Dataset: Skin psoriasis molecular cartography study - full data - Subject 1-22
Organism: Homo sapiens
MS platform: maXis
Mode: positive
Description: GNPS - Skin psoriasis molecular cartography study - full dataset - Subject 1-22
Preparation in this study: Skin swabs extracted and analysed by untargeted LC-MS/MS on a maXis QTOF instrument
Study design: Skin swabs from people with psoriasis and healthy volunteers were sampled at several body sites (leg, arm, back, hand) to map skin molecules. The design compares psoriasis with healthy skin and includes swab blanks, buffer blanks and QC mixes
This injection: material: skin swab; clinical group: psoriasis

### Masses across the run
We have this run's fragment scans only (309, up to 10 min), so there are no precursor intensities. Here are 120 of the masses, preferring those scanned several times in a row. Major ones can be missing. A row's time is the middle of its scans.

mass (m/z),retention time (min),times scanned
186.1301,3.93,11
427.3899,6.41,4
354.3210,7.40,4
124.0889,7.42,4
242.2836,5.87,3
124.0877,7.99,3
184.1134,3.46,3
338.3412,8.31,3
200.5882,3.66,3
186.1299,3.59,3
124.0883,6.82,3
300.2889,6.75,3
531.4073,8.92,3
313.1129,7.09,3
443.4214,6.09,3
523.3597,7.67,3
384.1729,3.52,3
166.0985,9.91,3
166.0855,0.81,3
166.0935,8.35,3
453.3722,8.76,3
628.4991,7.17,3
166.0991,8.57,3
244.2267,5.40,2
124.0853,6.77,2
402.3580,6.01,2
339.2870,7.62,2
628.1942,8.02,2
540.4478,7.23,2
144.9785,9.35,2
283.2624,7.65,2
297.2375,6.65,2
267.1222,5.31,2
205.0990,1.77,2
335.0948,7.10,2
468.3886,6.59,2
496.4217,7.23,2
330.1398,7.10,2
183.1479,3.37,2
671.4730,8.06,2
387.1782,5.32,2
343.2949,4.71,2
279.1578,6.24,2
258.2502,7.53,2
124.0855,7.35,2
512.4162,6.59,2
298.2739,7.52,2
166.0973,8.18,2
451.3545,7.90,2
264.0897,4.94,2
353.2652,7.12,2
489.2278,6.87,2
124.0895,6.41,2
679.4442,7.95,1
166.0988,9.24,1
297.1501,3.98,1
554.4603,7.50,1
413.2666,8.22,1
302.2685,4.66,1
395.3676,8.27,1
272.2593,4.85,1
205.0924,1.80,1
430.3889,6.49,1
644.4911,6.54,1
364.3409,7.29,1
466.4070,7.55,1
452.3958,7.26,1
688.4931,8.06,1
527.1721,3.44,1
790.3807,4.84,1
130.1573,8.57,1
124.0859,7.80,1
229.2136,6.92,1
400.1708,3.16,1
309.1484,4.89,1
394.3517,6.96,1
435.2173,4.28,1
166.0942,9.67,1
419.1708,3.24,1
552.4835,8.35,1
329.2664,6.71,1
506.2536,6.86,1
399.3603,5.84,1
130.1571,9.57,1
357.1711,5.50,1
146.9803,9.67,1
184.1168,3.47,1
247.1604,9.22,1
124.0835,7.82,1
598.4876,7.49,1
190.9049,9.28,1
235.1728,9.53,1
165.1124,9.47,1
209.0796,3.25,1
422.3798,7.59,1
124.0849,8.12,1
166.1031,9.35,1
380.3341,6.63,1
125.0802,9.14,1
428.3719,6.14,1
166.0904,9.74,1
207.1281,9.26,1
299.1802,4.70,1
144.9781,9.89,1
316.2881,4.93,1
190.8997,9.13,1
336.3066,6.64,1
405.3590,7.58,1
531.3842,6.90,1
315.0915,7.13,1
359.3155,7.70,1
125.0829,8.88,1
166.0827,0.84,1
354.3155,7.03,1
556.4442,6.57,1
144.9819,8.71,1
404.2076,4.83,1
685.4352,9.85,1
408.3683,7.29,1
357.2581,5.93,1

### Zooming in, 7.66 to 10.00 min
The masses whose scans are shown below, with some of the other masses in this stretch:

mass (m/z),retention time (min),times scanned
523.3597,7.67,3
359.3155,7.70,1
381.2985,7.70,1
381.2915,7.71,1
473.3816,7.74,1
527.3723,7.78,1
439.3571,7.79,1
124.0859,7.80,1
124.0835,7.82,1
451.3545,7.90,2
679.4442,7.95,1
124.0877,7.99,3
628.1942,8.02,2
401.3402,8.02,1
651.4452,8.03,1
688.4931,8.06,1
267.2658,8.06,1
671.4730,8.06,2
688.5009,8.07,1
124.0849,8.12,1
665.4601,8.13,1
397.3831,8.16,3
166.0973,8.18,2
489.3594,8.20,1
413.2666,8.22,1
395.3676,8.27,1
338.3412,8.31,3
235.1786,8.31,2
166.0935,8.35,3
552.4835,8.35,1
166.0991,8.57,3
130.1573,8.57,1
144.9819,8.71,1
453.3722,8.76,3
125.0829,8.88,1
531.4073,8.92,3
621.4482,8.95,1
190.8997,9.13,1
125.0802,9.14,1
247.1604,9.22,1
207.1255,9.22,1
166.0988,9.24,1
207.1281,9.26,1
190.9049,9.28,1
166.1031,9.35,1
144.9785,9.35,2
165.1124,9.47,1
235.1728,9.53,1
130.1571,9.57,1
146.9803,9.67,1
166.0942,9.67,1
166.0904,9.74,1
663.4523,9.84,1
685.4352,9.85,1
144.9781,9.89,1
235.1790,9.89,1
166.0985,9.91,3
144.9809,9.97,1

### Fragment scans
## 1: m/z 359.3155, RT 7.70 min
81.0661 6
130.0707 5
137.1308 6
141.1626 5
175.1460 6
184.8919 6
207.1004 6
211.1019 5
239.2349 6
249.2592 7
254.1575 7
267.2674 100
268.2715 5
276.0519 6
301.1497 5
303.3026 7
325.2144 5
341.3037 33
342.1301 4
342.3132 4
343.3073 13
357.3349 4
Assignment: Probably MG 18:0, C21H42O4, as [M+H]+. (p = 0.75).
Peak formulas, by exact mass: 141.1626 = C10H21+; 239.2349 = C16H31O+; 249.2592 = C18H33+; 267.2674 = C18H35O+ (C3H8O3 lost); 341.3037 = C21H41O3+ (H2O lost)

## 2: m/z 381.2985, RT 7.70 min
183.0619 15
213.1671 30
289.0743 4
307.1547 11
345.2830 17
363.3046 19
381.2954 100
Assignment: Appears at about the same time as scan 1, and the two masses fit one molecule, C21H42O4, as [M+H]+ there and [M+Na]+ here. That would make the ion C21H42NaO4+.

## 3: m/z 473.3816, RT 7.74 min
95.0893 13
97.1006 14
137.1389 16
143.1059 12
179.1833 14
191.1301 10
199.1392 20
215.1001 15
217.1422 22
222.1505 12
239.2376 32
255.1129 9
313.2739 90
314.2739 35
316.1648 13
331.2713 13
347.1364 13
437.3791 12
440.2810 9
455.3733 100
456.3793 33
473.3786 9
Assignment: Tentative composition C27H53O6+.
Peak formulas, by exact mass: 97.1006 = C7H13+; 143.1059 = C8H15O2+; 217.1422 = C11H21O4+; 239.2376 = C16H31O+; 313.2739 = C19H37O3+; 455.3733 = C27H51O5+ (H2O lost); 473.3786 = C27H53O6+ precursor

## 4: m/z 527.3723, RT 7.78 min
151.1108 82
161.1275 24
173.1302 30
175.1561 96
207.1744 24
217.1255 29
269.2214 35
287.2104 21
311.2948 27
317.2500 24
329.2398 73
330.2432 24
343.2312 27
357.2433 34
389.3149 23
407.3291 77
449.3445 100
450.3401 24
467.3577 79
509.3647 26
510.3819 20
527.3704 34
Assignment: Tentative composition C33H51O5+. This scan alone may not settle the call. Some main peaks are unassigned, so the spectrum may be mixed.

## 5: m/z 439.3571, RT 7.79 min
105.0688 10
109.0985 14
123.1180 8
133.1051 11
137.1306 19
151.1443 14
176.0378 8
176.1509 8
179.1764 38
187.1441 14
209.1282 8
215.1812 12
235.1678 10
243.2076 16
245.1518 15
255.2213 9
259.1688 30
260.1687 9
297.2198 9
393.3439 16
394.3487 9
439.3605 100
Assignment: Tentative composition C30H47O2+.

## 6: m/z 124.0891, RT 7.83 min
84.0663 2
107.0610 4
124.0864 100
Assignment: Tentative composition C6H10N3+. (p = 0.72).
Chance of each structure for C6H9N3 [M+H]+: benzene-1,2,4-triamine, Nc1ccc(N)c(N)c1, p=8%; benzene-1,3,5-triamine, Nc1cc(N)cc(N)c1, p=8%; none of these, p=84%
Peak formulas, by exact mass: 107.0610 = C6H7N2+ (NH3 lost); 124.0864 = C6H10N3+ precursor

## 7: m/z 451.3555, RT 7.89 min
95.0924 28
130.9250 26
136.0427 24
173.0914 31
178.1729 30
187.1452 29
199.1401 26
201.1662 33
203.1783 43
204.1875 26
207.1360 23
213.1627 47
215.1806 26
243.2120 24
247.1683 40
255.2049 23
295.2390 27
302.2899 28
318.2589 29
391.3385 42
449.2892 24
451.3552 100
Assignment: Tentative composition C31H47O2+.

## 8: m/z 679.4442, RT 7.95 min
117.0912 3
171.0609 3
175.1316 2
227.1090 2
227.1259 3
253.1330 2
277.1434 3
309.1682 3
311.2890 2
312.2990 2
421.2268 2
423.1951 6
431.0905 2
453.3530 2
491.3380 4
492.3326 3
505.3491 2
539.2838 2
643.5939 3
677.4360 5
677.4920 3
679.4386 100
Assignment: Ion formula C36H64NaO10+; adduct and structure open. This scan alone may not settle the call.

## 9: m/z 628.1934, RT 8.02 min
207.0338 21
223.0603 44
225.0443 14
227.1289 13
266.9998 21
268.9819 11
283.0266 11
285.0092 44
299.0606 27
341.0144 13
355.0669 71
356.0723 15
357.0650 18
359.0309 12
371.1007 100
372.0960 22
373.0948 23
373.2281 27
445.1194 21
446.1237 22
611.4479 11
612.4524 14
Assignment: Reads as siloxane background ion. This scan alone may not settle the call. (p = 0.93)

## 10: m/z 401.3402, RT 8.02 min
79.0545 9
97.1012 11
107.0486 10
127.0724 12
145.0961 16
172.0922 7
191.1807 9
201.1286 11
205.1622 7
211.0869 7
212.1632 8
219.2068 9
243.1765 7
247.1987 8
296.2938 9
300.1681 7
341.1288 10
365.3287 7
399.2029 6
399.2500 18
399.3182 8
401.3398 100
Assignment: Tentative composition C27H45O2+.

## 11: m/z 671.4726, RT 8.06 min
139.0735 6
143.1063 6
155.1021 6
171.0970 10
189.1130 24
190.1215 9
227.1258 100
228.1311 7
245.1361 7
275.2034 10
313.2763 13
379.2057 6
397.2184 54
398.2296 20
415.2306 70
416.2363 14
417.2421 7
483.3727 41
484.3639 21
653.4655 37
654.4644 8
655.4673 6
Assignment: Tentative composition C37H67O10+.
Peak formulas, by exact mass: 143.1063 = C8H15O2+; 189.1130 = C9H17O4+; 227.1258 = C12H19O4+; 398.2296 = C21H34O7+•; 415.2306 = C21H35O8+; 653.4655 = C37H65O9+ (H2O lost)

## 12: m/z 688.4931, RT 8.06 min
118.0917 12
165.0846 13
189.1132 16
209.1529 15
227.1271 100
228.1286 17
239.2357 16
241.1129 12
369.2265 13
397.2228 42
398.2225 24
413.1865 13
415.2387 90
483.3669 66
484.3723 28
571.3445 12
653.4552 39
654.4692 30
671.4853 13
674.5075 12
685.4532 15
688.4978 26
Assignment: Tentative composition C37H70NO10+. This scan alone may not settle the call. (p = 0.69).
Peak formulas, by exact mass: 189.1132 = C9H17O4+; 209.1529 = C13H21O2+; 227.1271 = C12H19O4+; 239.2357 = C16H31O+; 369.2265 = C20H33O6+; 483.3669 = C28H51O6+; 654.4692 = C37H66O9+•; 688.4978 = C37H70NO10+ precursor

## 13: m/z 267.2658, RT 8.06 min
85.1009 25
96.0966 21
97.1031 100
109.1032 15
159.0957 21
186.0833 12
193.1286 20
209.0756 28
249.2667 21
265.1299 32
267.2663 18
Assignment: Ion formula C18H35O+; adduct and structure open. This scan alone may not settle the call. Some main peaks are unassigned, so the spectrum may be mixed.

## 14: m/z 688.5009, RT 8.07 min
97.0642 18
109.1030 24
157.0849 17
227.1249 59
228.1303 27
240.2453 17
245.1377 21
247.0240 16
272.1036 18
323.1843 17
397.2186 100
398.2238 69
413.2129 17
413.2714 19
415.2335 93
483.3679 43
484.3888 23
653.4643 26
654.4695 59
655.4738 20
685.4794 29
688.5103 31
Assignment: Ion formula C37H70NO10+; adduct and structure open. This scan alone may not settle the call.

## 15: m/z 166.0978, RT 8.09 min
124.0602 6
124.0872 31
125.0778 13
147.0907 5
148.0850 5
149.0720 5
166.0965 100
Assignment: Likely formula C8H11N3O ([M+H]+, ion C8H12N3O+). This scan alone may not settle the call. (p = 0.79).
Chance of each structure for C8H11N3O [M+H]+: N-(2,5-dimethylpyrimidin-4-yl)acetamide, CC(=O)Nc1nc(C)ncc1C (in silico), p=6%; N-(2,6-dimethylpyrimidin-4-yl)acetamide, CC(=O)Nc1cc(C)nc(C)n1 (in silico), p=4%; N-(4,6-dimethylpyrimidin-2-yl)acetamide, CC(=O)Nc1nc(C)cc(C)n1, p=4%; none of these, p=86%
Peak formulas, by exact mass: 124.0872 = C6H10N3+ (C2H2O lost); 149.0720 = C8H9N2O+ (NH3 lost); 166.0965 = C8H12N3O+ precursor

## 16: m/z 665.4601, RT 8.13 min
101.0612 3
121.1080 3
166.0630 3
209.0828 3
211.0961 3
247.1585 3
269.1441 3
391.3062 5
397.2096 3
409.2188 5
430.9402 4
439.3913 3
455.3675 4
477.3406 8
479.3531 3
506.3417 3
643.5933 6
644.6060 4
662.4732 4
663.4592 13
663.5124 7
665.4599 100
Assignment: Ion formula C36H66NaO9+; adduct and structure open. This ion alone may not settle the call.

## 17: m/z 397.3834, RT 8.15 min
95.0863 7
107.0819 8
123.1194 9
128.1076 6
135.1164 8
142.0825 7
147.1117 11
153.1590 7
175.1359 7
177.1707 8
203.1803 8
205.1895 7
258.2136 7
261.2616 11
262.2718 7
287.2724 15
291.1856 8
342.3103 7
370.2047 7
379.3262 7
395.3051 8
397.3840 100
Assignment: Tentative composition C29H49+.

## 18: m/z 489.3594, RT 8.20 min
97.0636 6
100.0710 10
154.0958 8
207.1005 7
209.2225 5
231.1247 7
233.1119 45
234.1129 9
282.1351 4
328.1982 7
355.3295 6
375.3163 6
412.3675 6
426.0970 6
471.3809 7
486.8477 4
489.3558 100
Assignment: Tentative composition C30H49O5+. This scan alone may not settle the call.

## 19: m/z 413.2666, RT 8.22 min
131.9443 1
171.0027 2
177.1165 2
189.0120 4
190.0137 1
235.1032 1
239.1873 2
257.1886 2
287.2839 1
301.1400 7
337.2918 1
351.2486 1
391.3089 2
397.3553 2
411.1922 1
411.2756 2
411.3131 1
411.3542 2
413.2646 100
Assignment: Tentatively Diisooctyl phthalate, CC(C)CCCCCOC(=O)c1ccccc1C(=O)OCCCCCC(C)C or a related isomer (C24H38O4, [M+Na]+).

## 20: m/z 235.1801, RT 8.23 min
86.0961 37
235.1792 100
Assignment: Likely formula C14H22N2O ([M+H]+, ion C14H23N2O+). This scan alone may not settle the call. (p = 0.90).
Peak formulas, by exact mass: 86.0961 = C5H12N+; 235.1792 = C14H23N2O+ precursor

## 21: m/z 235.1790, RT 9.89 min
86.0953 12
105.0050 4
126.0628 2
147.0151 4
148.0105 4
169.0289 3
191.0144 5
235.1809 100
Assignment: Tentative composition C14H23N2O+. This scan alone may not settle the call.

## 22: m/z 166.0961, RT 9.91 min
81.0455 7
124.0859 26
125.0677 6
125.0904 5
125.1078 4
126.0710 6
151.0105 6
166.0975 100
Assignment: Tentative composition C8H12N3O+. This scan alone may not settle the call. (p = 0.67).
Peak formulas, by exact mass: 81.0455 = C4H5N2+ (C4H7NO lost); 124.0859 = C6H10N3+ (C2H2O lost); 166.0975 = C8H12N3O+ precursor

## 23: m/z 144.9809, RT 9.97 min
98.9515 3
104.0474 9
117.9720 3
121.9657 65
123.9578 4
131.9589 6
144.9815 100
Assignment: Reads as inorganic or metal-containing ion. (p = 0.80)

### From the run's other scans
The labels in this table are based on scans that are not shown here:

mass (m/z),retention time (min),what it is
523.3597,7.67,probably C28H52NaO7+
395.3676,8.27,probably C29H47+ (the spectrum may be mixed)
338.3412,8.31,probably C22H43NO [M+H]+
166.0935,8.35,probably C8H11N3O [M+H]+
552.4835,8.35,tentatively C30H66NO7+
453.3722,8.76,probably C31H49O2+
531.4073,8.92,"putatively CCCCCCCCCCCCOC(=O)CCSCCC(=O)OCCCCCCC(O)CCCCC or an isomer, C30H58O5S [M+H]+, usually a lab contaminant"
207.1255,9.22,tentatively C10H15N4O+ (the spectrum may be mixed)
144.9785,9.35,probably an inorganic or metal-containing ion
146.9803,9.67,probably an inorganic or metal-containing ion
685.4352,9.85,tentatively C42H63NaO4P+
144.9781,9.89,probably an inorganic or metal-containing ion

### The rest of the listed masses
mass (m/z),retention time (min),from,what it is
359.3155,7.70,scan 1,"likely MG 18:0, C21H42O4 [M+H]+"
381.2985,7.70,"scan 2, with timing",probably [M+Na]+ of the molecule that gives 359.3155 (likely MG 18:0)
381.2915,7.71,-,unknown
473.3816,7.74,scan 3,tentatively C27H53O6+
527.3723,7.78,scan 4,tentatively C33H51O5+ (the spectrum may be mixed)
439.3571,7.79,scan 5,tentatively C30H47O2+
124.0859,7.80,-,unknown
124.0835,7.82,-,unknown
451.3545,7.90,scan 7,tentatively C31H47O2+
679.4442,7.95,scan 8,probably C36H64NaO10+
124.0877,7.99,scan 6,tentatively C6H10N3+
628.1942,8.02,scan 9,probably a siloxane background ion
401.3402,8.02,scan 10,tentatively C27H45O2+
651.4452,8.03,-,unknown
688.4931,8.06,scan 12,tentatively C37H70NO10+
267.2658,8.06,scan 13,probably C18H35O+ (the spectrum may be mixed)
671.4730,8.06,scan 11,tentatively C37H67O10+
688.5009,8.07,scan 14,probably C37H70NO10+
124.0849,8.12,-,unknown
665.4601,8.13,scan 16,probably C36H66NaO9+
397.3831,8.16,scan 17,tentatively C29H49+
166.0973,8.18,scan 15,probably C8H11N3O [M+H]+
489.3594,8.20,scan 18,tentatively C30H49O5+
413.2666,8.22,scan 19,"tentatively Diisooctyl phthalate or an isomer, C24H38O4 [M+Na]+, usually a lab contaminant"
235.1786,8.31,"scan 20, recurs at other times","probably C14H22N2O [M+H]+ (perhaps background, or a peak's tail)"
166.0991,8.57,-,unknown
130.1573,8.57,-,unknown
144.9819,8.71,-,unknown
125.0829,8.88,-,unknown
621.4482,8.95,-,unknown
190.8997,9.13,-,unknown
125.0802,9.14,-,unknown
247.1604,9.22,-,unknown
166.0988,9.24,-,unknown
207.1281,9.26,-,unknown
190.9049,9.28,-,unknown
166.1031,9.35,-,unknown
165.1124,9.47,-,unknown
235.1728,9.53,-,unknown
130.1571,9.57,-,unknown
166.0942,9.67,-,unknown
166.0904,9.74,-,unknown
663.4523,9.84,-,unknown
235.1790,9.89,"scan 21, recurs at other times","tentatively C14H23N2O+ (perhaps background, or a peak's tail)"
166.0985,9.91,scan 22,tentatively C8H12N3O+
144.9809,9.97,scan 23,probably an inorganic or metal-containing ion

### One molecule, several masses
- At 7.70 min, 2 masses probably come from one molecule, likely MG 18:0 (C21H42O4): 359.3155 [M+H]+ and 381.2985 [M+Na]+.